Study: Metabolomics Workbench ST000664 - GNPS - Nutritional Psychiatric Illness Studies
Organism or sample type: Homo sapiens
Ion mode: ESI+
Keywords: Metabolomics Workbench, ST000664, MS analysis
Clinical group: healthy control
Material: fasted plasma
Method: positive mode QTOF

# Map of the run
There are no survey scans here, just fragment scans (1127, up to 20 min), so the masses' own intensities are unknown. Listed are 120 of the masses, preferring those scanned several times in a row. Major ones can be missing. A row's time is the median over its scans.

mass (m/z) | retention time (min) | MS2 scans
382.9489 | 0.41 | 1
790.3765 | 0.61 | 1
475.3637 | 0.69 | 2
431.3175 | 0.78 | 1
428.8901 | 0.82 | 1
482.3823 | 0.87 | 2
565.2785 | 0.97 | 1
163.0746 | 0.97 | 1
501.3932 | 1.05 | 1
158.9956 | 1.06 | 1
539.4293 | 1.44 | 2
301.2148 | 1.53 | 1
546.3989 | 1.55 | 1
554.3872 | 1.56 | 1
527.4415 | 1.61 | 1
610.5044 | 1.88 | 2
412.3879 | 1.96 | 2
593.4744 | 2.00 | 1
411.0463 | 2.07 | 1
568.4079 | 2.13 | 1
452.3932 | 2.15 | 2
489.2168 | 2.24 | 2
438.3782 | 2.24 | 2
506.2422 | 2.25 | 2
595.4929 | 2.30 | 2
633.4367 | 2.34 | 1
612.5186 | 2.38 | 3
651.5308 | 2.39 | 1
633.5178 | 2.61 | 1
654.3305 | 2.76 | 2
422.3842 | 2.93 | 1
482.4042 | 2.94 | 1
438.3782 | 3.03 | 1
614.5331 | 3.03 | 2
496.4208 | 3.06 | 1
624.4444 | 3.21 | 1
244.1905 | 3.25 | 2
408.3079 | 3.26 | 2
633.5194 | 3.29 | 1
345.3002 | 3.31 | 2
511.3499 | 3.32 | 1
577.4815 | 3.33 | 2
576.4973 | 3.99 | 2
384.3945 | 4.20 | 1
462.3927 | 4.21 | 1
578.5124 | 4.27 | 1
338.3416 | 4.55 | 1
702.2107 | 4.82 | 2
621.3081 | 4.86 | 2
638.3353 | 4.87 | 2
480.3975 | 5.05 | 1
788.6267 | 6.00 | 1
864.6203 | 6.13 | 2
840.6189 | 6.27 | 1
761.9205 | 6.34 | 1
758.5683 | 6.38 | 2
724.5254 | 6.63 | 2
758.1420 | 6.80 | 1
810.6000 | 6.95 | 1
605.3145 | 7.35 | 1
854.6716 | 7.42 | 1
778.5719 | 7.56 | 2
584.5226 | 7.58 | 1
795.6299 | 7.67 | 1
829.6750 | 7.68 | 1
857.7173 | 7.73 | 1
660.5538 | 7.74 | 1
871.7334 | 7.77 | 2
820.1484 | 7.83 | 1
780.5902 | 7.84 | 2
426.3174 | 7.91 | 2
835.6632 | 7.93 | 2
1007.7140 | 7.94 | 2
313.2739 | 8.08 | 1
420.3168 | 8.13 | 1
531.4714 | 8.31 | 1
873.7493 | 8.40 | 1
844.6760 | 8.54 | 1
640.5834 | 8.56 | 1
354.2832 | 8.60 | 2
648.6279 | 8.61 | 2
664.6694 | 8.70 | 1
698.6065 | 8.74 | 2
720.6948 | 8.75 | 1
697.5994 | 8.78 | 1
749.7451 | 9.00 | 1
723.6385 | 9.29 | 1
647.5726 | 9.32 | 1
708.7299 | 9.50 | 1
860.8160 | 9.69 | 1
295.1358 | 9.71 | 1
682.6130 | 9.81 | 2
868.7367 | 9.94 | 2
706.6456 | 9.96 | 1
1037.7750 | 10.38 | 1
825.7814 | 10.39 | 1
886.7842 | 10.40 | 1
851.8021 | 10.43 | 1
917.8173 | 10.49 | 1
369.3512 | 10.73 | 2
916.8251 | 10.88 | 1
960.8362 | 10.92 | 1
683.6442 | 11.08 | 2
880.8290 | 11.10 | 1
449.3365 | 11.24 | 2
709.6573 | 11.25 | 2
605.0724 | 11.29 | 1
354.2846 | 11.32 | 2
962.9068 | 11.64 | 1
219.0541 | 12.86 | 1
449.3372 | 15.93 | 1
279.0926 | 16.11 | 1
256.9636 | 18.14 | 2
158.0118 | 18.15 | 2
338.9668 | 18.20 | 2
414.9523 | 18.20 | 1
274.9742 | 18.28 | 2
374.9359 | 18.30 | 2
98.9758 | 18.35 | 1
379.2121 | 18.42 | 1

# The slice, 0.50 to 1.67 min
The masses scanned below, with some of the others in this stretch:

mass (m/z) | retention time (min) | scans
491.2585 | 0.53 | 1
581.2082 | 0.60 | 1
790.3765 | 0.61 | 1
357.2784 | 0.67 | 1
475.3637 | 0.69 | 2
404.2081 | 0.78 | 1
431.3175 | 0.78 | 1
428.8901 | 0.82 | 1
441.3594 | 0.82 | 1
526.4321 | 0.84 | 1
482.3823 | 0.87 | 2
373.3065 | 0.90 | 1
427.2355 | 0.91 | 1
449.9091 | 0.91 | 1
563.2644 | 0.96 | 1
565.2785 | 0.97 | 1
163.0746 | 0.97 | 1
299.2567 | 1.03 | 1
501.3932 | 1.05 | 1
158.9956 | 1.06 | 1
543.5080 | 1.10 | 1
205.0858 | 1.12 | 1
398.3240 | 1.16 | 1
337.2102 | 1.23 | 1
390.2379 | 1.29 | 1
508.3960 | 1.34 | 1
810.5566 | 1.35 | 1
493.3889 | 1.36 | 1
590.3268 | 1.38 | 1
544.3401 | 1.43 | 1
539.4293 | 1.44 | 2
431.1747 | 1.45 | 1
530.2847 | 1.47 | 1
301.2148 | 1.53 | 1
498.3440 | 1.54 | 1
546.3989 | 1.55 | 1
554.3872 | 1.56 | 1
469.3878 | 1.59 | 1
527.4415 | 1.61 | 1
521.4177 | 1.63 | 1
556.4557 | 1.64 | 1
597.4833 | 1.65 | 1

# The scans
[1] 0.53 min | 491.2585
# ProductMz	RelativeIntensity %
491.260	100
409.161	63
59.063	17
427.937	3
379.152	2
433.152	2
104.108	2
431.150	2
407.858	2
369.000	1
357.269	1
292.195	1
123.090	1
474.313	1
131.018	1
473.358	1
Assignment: Ion formula C22H39N2O10+; adduct and structure open. This ion alone may not settle the call.

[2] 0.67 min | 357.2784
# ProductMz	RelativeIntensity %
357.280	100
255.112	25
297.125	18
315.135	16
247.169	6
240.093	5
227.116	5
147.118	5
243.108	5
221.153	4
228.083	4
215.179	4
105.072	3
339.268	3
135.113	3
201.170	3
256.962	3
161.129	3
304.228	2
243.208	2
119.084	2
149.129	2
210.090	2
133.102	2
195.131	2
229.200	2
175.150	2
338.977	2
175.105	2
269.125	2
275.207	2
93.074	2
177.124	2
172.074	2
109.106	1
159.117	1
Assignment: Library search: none. No formula scored well. By mass alone: 159.117 C12H15+, 133.102 C10H13+.

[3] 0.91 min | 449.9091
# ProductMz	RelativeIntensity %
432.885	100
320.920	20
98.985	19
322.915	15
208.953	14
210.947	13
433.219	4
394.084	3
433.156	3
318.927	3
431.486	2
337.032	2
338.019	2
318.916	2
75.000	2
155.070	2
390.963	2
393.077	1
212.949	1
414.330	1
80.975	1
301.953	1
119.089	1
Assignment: Reads as inorganic or metal-containing ion. Confidence 0.80.

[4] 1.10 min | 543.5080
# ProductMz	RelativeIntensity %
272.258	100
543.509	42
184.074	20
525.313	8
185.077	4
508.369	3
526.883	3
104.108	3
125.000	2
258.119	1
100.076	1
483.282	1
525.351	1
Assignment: Possibly a dimer of the ion at 272.258. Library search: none. Ranked ion formulas (unconfirmed): C32H67N2O4+ 0.43.

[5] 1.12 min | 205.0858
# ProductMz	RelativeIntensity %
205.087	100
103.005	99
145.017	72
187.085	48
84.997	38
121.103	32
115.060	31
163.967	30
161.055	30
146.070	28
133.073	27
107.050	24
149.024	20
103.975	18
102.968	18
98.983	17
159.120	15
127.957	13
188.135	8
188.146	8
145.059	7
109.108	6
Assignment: Best ion formula, uncertain: C12H13O3+. This spectrum alone may not be enough to confirm it.

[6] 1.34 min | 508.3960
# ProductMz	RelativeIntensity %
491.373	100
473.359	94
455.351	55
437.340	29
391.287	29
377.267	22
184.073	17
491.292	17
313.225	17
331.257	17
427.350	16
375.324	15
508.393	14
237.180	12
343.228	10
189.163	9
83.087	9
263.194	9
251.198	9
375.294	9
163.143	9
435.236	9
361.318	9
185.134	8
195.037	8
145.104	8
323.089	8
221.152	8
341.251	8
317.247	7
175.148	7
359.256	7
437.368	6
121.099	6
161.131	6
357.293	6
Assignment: Best ion formula, uncertain: C30H54NO5+. This spectrum alone may not be enough to confirm it. Confidence 0.61.

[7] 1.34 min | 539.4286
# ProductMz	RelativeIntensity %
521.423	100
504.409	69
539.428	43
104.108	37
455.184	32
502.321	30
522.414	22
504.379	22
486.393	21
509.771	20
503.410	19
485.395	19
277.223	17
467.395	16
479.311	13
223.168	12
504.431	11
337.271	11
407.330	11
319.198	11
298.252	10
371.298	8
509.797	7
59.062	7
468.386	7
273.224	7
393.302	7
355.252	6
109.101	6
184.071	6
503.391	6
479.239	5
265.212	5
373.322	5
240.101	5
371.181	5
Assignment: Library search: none. No formula scored well. Neutral losses: H2O to 521.423, 2 H2O to 503.410. By mass alone: 109.101 C8H13+.

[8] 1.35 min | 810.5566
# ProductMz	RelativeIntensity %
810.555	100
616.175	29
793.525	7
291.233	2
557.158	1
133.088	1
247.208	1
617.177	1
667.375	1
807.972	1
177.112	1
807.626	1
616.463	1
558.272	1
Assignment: Ion C41H80NO14+, likely [M+NH4]+ of C41H76O14; structure open.

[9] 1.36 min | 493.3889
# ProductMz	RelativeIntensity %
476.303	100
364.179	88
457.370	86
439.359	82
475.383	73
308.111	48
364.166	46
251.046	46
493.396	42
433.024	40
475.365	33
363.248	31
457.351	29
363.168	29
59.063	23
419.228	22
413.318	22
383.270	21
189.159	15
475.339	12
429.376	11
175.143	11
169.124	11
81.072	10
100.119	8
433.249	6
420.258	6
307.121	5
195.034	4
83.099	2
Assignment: Best ion formula, uncertain: C30H53O5+.

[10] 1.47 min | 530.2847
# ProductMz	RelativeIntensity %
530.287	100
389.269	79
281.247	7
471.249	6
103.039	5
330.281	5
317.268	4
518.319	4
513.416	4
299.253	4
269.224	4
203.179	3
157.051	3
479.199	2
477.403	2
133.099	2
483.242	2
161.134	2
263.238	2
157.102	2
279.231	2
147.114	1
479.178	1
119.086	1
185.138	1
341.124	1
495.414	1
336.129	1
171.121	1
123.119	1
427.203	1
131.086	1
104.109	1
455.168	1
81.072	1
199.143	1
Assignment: Best ion formula, uncertain: C26H45NO8P+. Confidence 0.67.

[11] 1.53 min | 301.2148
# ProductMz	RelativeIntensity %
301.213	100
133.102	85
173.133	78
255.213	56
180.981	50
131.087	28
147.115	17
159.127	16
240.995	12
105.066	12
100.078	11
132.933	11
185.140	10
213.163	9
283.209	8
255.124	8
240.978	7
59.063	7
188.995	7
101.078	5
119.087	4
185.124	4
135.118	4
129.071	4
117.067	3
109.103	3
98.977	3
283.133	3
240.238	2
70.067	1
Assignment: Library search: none. No formula scored well. By mass alone: 173.133 C13H17+, 133.102 C10H13+.

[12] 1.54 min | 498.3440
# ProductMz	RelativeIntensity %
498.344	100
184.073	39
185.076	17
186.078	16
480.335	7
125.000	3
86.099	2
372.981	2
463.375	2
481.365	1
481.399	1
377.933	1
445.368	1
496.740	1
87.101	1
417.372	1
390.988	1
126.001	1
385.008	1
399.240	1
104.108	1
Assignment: Best ion formula, uncertain: C24H51NO7P+. The selected precursor is its M+2 isotope peak.

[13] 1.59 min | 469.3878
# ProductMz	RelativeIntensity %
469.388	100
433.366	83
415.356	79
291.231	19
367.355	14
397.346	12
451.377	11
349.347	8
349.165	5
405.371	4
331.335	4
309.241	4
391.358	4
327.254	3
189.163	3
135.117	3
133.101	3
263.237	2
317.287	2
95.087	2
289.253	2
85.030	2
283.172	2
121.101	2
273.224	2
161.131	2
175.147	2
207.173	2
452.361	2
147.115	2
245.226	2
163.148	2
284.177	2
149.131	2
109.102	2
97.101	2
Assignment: Ion C28H53O5+, likely [M+H]+ of C28H52O5; structure open. Confidence 0.87.

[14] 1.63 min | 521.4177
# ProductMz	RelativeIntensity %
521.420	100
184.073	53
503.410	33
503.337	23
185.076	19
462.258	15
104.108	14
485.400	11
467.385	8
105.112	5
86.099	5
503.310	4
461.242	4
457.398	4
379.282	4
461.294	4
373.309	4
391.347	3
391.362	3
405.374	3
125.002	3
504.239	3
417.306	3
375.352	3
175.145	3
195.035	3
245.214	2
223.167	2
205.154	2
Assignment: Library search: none. No formula scored well. Neutral losses: H2O to 503.410, 2 H2O to 485.400. By mass alone: 104.108 C5H14NO+.

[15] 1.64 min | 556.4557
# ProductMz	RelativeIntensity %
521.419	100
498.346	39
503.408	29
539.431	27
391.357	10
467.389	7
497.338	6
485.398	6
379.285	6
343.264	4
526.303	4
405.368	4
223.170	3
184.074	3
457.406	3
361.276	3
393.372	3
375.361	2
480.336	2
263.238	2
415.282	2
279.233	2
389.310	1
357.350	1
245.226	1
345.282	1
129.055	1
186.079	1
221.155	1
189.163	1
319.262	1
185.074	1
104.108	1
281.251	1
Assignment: Best ion formula, uncertain: C32H62NO6+. Confidence 0.59.
Ranked candidates for C32H58O6 [M+NH4]+: 13,20-dioxodotriacontanedioic acid, O=C(O)CCCCCCCCCCCC(=O)CCCCCCC(=O)CCCCCCCCCCCC(=O)O, p=0.34 | not listed, p=0.66

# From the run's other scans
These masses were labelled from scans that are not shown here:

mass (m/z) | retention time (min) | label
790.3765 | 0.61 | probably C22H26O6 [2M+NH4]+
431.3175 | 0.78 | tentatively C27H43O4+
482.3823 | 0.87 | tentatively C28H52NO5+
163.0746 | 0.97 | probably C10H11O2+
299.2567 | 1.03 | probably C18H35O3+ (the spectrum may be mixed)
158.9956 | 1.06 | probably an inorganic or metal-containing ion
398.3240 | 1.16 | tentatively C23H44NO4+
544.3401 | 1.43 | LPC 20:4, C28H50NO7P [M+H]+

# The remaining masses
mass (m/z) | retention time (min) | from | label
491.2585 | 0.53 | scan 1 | probably C22H39N2O10+
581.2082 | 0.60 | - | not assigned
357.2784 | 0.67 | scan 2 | not assigned
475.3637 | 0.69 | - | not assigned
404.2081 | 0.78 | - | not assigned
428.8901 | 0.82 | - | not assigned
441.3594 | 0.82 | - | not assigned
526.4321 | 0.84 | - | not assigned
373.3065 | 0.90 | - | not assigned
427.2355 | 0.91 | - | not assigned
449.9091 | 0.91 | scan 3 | probably an inorganic or metal-containing ion
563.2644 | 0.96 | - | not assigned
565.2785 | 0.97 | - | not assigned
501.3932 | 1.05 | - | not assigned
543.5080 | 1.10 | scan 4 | not assigned
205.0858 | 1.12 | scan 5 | tentatively C12H13O3+
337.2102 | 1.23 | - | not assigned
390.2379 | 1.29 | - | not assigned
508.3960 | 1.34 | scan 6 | tentatively C30H54NO5+
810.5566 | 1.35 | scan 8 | probably C41H76O14 [M+NH4]+
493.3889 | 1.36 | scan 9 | tentatively C30H53O5+
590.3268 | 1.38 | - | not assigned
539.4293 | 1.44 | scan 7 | not assigned
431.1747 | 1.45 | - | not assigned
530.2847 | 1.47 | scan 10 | tentatively C26H45NO8P+
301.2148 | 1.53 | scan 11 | not assigned
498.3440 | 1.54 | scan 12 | perhaps an isotope peak of C24H51NO7P+
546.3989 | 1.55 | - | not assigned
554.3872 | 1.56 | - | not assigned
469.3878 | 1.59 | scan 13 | probably C28H52O5 [M+H]+
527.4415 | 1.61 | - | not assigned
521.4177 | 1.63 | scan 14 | not assigned
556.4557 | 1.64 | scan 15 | tentatively C32H62NO6+
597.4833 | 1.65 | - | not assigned